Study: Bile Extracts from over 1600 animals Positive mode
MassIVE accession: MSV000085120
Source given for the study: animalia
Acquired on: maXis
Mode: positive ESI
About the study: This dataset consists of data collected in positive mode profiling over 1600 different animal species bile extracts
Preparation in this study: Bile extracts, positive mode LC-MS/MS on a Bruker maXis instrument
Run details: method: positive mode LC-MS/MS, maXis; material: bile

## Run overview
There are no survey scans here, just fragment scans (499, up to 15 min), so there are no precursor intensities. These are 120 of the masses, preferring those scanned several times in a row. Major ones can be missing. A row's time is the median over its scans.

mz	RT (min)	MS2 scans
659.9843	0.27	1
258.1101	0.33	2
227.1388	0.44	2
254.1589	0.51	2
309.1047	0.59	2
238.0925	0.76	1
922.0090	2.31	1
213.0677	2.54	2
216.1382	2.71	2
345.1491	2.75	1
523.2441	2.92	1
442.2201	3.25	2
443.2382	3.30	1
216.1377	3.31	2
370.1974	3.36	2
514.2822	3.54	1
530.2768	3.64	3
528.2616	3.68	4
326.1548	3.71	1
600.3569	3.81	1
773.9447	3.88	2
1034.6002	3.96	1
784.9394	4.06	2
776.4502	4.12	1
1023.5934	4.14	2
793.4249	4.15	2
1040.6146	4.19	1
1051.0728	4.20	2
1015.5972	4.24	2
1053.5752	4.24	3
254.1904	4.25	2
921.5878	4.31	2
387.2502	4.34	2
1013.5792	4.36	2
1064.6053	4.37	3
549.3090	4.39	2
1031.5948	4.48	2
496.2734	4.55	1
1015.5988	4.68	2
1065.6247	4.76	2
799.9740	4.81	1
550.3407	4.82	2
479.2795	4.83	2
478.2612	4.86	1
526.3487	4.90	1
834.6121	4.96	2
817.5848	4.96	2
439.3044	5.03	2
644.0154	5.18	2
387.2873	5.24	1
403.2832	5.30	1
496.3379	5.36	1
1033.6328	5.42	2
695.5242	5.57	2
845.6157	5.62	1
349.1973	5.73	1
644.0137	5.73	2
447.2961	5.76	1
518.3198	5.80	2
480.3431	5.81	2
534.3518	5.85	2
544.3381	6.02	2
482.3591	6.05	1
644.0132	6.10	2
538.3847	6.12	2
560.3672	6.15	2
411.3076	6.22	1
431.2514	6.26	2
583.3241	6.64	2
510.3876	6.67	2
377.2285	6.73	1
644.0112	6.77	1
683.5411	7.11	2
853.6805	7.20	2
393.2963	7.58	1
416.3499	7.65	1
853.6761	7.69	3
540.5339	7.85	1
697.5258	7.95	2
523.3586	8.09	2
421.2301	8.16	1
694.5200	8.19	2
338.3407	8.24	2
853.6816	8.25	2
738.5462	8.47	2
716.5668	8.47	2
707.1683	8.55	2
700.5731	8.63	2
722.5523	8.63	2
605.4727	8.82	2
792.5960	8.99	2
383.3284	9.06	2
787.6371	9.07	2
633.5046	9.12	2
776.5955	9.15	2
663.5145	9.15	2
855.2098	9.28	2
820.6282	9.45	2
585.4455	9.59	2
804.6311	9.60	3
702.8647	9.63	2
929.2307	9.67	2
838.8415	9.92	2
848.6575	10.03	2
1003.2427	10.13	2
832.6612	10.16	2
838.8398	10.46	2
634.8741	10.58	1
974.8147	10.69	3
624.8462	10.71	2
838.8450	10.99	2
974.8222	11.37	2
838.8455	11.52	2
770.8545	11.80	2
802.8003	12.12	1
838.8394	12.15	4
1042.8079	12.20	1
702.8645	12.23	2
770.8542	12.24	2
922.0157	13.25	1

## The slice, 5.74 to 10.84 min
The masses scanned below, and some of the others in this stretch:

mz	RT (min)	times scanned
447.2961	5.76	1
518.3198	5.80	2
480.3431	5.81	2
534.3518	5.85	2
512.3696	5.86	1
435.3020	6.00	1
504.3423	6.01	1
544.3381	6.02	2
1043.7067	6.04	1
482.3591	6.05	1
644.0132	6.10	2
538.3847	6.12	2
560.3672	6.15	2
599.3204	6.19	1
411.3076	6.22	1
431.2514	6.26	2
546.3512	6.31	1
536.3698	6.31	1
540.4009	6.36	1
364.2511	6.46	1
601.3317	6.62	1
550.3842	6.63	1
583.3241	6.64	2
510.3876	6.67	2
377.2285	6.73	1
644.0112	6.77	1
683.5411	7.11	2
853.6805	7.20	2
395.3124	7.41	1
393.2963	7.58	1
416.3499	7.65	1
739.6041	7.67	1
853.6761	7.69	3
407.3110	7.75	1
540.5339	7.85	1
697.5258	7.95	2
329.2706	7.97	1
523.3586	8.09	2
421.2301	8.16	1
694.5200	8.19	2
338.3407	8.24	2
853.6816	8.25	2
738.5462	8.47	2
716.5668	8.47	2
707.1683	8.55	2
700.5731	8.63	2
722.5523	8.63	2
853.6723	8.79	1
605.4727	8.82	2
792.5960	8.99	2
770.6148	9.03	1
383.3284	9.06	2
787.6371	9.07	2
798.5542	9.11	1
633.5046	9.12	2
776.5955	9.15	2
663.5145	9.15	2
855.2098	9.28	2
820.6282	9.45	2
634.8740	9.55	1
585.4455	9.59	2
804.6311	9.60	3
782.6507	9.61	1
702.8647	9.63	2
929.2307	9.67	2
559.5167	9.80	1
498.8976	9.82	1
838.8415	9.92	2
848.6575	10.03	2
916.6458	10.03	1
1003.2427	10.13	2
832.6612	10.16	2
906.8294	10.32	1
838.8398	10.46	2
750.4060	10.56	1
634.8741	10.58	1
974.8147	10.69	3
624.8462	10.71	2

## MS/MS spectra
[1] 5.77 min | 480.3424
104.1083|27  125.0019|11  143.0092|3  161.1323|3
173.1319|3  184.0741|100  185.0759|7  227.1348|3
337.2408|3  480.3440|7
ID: C24H51NO6P+; most likely C24H50NO6P as [M+H]+. No structure assigned. Estimated probability 0.94. Likely class: Glycerophospholipids.
Possible structures for C24H50NO6P [M+H]+ (probability): CCCCCCCCCCCCCCCC1OCC(COP(=O)([O-])OCC[N+](C)(C)C)O1, p=0.23; none of these, p=0.77
Fragment ions: m/z 104.1083 C5H14NO+; m/z 480.3440 C24H51NO6P+ (precursor)

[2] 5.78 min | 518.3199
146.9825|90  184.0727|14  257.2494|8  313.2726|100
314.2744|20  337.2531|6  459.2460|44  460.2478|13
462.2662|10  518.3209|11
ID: A weak lead: LPC 16:0, C24H50NO7P, [M+Na]+. Estimated probability 0.60.
Fragment ions: m/z 257.2494 C16H33O2+; m/z 313.2726 C19H37O3+; m/z 459.2460 C21H41NaO7P+; m/z 518.3209 C24H50NNaO7P+ (precursor)

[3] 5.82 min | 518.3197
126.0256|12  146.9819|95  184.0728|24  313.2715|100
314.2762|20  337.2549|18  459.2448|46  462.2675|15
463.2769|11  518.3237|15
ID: A weak lead: LPC 16:0, C24H50NO7P, [M+Na]+. Estimated probability 0.58.
Fragment ions: m/z 146.9819 C2H5NaO4P+; m/z 313.2715 C19H37O3+; m/z 459.2448 C21H41NaO7P+; m/z 518.3237 C24H50NNaO7P+ (precursor)

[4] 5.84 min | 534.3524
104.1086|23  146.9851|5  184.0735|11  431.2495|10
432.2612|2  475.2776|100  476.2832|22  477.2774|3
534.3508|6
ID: [M+Na]+ of C25H54NO7P; a weak lead is 1-O-(2-methoxyhexadecyl)-glycerol-3-phosphocholine, CCCCCCCCCCCCCCC(COCC(O)COP(=O)([O-])OCC[N+](C)(C)C)OC or something close to it. Estimated probability 0.55. Likely class: Glycerophospholipids.
Fragment ions: m/z 104.1086 C5H14NO+; m/z 146.9851 C4H4O4P+; m/z 431.2495 C20H41NaO6P+; m/z 475.2776 C22H45NaO7P+; m/z 534.3508 C25H54NNaO7P+ (precursor)

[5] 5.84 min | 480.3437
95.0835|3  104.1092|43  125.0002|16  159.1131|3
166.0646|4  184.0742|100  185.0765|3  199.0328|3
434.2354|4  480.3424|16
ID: C24H51NO6P+; most likely C24H50NO6P as [M+H]+. No structure assigned. Estimated probability 0.95. Likely class: Glycerophospholipids.
Fragment ions: m/z 125.0002 C2H6O4P+; m/z 480.3424 C24H51NO6P+ (precursor)

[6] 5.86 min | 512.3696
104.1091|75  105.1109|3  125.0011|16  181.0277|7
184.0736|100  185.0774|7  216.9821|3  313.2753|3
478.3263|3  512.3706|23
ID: Appears at about the same time as scan 4, and the two masses fit one molecule, C25H54NO7P, as [M+Na]+ there and [M+H]+ here. That would make the ion C25H55NO7P+.
Fragment ions: m/z 125.0011 C2H6O4P+; m/z 512.3706 C25H55NO7P+ (precursor)

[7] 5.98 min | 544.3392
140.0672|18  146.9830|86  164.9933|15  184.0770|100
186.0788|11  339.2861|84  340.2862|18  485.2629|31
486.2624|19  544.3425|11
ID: C28H51NO7P+; most likely C28H50NO7P as [M+H]+. No structure assigned. Estimated probability 0.75. Likely class: Glycerophospholipids.
Fragment ions: m/z 146.9830 C4H4O4P+; m/z 164.9933 C4H6O5P+; m/z 339.2861 C21H39O3+; m/z 340.2862 C20H38NO3+; m/z 485.2629 C25H42O7P+; m/z 486.2624 C24H41NO7P+; m/z 544.3425 C28H51NO7P+ (precursor)

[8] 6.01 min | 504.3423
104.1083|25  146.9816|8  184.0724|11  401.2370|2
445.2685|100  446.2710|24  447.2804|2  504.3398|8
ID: A weak lead: LPC O-16:0, C24H52NO6P, [M+Na]+. Estimated probability 0.61.
Fragment ions: m/z 104.1083 C5H14NO+; m/z 146.9816 C2H5NaO4P+; m/z 445.2685 C21H43NaO6P+; m/z 504.3398 C24H52NNaO6P+ (precursor)

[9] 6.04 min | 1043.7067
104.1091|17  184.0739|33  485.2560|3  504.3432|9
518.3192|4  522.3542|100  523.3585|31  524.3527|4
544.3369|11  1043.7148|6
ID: Ion formula C52H105N2O14P2+; adduct and structure open. Much of the strong signal is not assigned to this ion.

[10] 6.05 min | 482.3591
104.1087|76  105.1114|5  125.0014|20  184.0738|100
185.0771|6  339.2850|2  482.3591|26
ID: Elutes with scan 8, and the two masses fit one molecule, C24H52NO6P, as [M+Na]+ there and [M+H]+ here. Probably LPC O-16:0, C24H52NO6P, as [M+H]+. Estimated probability 0.89.
Fragment ions: m/z 125.0014 C2H6O4P+; m/z 482.3591 C24H53NO6P+ (precursor)

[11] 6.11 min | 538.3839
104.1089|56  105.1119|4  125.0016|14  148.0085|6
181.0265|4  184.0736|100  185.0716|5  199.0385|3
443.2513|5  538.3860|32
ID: C27H57NO7P+; most likely C27H56NO7P as [M+H]+. No structure assigned. Estimated probability 0.91. Likely class: Glycerophospholipids.

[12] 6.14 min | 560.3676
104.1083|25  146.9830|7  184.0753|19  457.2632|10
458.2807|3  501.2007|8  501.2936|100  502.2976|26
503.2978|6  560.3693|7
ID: Appears at about the same time as scan 11, and the two masses fit one molecule, C27H56NO7P, as [M+H]+ there and [M+Na]+ here. That would make the ion C27H56NNaO7P+.
Fragment ions: m/z 104.1083 C5H14NO+; m/z 457.2632 C22H43NaO6P+; m/z 501.2936 C24H47NaO7P+; m/z 560.3693 C27H56NNaO7P+ (precursor)

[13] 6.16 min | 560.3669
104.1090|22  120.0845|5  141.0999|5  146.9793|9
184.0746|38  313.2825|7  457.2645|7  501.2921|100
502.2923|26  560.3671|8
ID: Appears at about the same time as scan 11, and the two masses fit one molecule, C27H56NO7P, as [M+H]+ there and [M+Na]+ here. That would make the ion C27H56NNaO7P+.
Fragment ions: m/z 457.2645 C22H43NaO6P+; m/z 501.2921 C24H47NaO7P+; m/z 502.2923 C23H46NNaO7P+; m/z 560.3671 C27H56NNaO7P+ (precursor)

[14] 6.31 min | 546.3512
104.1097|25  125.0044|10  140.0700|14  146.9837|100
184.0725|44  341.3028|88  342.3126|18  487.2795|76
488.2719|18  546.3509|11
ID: Probably LPC 18:0, C26H54NO7P, as [M+Na]+. Estimated probability 0.75.
Fragment ions: m/z 140.0700 C7H10NO2+; m/z 146.9837 C4H4O4P+; m/z 341.3028 C21H41O3+; m/z 487.2795 C23H45NaO7P+; m/z 488.2719 C22H44NNaO7P+; m/z 546.3509 C26H54NNaO7P+ (precursor)

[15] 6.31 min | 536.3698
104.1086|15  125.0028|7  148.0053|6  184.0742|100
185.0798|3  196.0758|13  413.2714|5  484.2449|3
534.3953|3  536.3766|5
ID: A weak lead: LPC 19:1, C27H54NO7P, [M+H]+. Estimated probability 0.51.
Fragment ions: m/z 104.1086 C5H14NO+; m/z 196.0758 C13H10NO+; m/z 536.3766 C27H55NO7P+ (precursor)

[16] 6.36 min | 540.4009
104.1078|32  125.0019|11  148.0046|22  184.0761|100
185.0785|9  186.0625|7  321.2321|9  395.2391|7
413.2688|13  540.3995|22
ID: Ion formula C27H59NO7P+; adduct and structure open.

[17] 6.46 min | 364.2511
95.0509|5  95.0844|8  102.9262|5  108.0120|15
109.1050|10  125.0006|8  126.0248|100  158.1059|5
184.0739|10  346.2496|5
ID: Ion formula C18H38NO4S+; adduct and structure open. A better scan would help confirm this. Much of the strong signal is not assigned to this ion.

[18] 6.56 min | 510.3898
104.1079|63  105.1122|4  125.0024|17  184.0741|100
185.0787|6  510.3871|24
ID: Probably LPC O-18:0, C26H56NO6P, as [M+H]+. Estimated probability 0.76.
Fragment ions: m/z 104.1079 C5H14NO+; m/z 510.3871 C26H57NO6P+ (precursor)

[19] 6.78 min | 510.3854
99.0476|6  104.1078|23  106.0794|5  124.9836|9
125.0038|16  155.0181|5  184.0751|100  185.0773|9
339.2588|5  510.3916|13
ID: Ion formula C26H57NO6P+; adduct and structure open. A better scan would help confirm this.

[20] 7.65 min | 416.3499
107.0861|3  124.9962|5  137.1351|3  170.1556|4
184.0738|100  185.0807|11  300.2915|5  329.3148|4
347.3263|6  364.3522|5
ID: Formula candidates: C27H46NO2+ 0.57. Top candidate: [M+H]+ of C27H45NO2. If C27H46NO2+: fragment formulas: 347.3263 C24H43O+, 300.2915 C18H38NO2+. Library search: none.

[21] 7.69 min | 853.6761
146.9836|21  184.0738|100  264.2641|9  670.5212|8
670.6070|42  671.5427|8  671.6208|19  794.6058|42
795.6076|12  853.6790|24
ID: Best ion formula, uncertain: C49H94N2O7P+. Estimated probability 0.66.
Fragment ions: m/z 146.9836 C4H4O4P+; m/z 670.5212 C38H73NO6P+; m/z 794.6058 C46H85NO7P+; m/z 853.6790 C49H94N2O7P+ (precursor)

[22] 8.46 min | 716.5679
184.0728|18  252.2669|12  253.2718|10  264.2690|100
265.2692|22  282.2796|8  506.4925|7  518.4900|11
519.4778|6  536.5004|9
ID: A weak lead: HexCer 34:1;O3, C40H77NO9, [M+H]+. Estimated probability 0.70.
Fragment ions: m/z 252.2669 C17H34N+; m/z 264.2690 C18H34N+; m/z 282.2796 C18H36NO+; m/z 506.4925 C33H64NO2+; m/z 518.4900 C34H64NO2+; m/z 519.4778 C34H63O3+; m/z 536.5004 C34H66NO3+

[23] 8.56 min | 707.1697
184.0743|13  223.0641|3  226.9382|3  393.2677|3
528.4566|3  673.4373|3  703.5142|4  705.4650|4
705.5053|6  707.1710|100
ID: Reads as siloxane background ion. A better scan would help confirm this. Estimated probability 0.93.

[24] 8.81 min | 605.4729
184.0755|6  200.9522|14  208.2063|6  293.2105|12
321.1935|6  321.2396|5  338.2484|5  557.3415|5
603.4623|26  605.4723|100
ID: Best ion formula, uncertain: C35H66NaO6+. A better scan would help confirm this.

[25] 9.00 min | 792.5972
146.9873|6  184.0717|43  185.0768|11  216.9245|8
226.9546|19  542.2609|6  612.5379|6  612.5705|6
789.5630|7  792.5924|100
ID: Precursor loses C6H12O6 to 612.5379. No formula scored well. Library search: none.

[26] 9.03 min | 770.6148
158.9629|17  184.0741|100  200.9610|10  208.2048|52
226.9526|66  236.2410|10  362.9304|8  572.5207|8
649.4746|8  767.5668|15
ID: A weak lead: SM 38:4;O2, C43H81N2O6P, [M+NH4]+. Estimated probability 0.59.
Fragment ions: m/z 208.2048 C14H26N+

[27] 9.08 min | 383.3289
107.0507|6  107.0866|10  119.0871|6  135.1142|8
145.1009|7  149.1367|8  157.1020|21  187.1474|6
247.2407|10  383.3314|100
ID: Best ion formula, uncertain: C27H43O+.

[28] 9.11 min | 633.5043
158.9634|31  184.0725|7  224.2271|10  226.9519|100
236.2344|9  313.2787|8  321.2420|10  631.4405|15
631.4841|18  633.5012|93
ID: Best ion formula, uncertain: C37H70NaO6+. A better scan would help confirm this. Much of the strong signal is not assigned to this ion.

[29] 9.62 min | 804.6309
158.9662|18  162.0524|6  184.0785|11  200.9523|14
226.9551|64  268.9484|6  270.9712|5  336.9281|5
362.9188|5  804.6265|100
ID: Best ion formula, uncertain: C46H87NNaO8+. This ion alone may not settle the call.

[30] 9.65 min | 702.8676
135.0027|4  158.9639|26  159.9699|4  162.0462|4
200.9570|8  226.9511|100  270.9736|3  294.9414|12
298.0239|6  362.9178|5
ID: Reads as salt cluster ion. Estimated probability 0.64.

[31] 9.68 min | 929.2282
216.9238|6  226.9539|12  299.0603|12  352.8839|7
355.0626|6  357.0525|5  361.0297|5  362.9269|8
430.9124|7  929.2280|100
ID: Reads as siloxane background ion. A better scan would help confirm this. Estimated probability 0.93.

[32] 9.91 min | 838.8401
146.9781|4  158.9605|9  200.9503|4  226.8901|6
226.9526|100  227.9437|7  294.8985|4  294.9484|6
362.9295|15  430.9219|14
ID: Reads as salt cluster ion. A better scan would help confirm this. Estimated probability 0.57.

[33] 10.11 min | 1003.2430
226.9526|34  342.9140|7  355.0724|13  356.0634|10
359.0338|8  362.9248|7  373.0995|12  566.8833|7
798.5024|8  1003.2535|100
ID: Reads as siloxane background ion. A better scan would help confirm this. Estimated probability 0.91.

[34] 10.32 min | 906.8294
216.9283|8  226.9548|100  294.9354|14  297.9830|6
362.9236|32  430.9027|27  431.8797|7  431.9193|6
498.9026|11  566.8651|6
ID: Reads as salt cluster ion. A better scan would help confirm this. Estimated probability 0.87.

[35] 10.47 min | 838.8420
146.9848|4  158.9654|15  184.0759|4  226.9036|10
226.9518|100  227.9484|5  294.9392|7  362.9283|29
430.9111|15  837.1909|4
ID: Reads as salt cluster ion. Estimated probability 0.89.

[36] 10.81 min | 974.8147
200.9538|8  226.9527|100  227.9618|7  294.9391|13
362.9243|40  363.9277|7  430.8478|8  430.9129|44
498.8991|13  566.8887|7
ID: Reads as salt cluster ion. Estimated probability 0.65.

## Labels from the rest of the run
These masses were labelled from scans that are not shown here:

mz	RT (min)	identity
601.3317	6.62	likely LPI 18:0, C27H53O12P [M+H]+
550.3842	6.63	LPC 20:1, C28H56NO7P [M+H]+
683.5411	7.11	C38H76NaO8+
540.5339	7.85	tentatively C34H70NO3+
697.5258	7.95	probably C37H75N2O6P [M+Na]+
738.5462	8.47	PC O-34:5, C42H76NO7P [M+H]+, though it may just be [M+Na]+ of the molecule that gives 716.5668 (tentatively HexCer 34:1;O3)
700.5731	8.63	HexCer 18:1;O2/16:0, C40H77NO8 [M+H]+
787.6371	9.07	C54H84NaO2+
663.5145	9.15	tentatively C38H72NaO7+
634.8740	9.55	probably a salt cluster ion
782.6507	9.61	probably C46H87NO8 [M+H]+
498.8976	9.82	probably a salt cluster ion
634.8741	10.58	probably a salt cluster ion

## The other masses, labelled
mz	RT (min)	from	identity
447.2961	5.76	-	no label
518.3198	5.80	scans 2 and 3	tentatively LPC 16:0, C24H50NO7P [M+Na]+
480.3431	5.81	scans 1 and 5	probably C24H50NO6P [M+H]+
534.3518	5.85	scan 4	tentatively 1-O-(2-methoxyhexadecyl)-glycerol-3-phosphocholine or an isomer, C25H54NO7P [M+Na]+
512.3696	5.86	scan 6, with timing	probably [M+H]+ of the molecule that gives 534.3518 (C25H54NO7P)
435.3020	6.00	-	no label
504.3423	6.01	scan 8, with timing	probably [M+Na]+ of the molecule that gives 482.3591 (likely LPC O-16:0)
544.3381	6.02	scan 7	probably C28H50NO7P [M+H]+
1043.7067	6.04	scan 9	probably C52H105N2O14P2+ (the spectrum may be mixed)
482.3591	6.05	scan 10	likely LPC O-16:0, C24H52NO6P [M+H]+
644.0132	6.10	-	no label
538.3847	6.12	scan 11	probably C27H56NO7P [M+H]+
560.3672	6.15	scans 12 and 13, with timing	probably [M+Na]+ of the molecule that gives 538.3847 (C27H56NO7P)
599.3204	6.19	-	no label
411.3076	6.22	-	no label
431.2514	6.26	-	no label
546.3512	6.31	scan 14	likely LPC 18:0, C26H54NO7P [M+Na]+
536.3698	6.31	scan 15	tentatively LPC 19:1, C27H54NO7P [M+H]+
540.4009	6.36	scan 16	probably C27H59NO7P+
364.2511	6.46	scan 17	probably C18H38NO4S+ (the spectrum may be mixed)
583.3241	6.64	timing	probably [M+H-H2O]+ of the molecule that gives 601.3317 (likely LPI 18:0)
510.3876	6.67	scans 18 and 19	likely LPC O-18:0, C26H56NO6P [M+H]+
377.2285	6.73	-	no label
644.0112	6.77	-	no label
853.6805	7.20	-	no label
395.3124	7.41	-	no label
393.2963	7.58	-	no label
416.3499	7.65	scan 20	no label
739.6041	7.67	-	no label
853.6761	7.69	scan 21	tentatively C49H94N2O7P+
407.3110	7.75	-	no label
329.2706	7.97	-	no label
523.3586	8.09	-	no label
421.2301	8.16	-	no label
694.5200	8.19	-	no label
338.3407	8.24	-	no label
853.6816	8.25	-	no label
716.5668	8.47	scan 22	tentatively HexCer 34:1;O3, C40H77NO9 [M+H]+
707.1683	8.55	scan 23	probably a siloxane background ion
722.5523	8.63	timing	probably [M+Na]+ of the molecule that gives 700.5731 (HexCer 18:1;O2/16:0)
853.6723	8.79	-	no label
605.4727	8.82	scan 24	tentatively C35H66NaO6+
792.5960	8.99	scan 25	no label
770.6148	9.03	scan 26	tentatively SM 38:4;O2, C43H81N2O6P [M+NH4]+
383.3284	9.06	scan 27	tentatively C27H43O+
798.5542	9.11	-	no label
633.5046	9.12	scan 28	tentatively C37H70NaO6+ (the spectrum may be mixed)
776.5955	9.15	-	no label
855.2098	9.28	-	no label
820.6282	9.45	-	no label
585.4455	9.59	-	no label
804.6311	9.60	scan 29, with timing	probably [M+Na]+ of the molecule that gives 782.6507 (C46H87NO8)
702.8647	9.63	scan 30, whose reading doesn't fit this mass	no label
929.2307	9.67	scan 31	probably a siloxane background ion
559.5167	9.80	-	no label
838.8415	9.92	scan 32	probably a salt cluster ion
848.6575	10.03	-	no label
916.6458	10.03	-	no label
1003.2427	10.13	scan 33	probably a siloxane background ion
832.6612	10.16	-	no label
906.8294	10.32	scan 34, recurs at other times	probably a salt cluster ion (perhaps background, or a peak's tail)
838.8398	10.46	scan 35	probably a salt cluster ion
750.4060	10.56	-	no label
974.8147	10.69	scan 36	probably a salt cluster ion
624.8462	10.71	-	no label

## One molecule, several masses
- At 5.85 min, 2 masses probably come from one molecule, tentatively 1-O-(2-methoxyhexadecyl)-glycerol-3-phosphocholine or an isomer (C25H54NO7P): 534.3518 [M+Na]+ and 512.3696 [M+H]+.
- At 6.05 min, 2 masses probably come from one molecule, likely LPC O-16:0 (C24H52NO6P): 482.3591 [M+H]+ and 504.3423 [M+Na]+.
- At 6.12 min, 2 masses probably come from one molecule, C27H56NO7P: 538.3847 [M+H]+ and 560.3672 [M+Na]+.
- At 6.62 min, 2 masses probably come from one molecule, likely LPI 18:0 (C27H53O12P): 601.3317 [M+H]+ and 583.3241 [M+H-H2O]+.
- At 8.63 min, 2 masses probably come from one molecule, HexCer 18:1;O2/16:0 (C40H77NO8): 700.5731 [M+H]+ and 722.5523 [M+Na]+.
- At 9.61 min, 2 masses probably come from one molecule, C46H87NO8: 782.6507 [M+H]+ and 804.6311 [M+Na]+.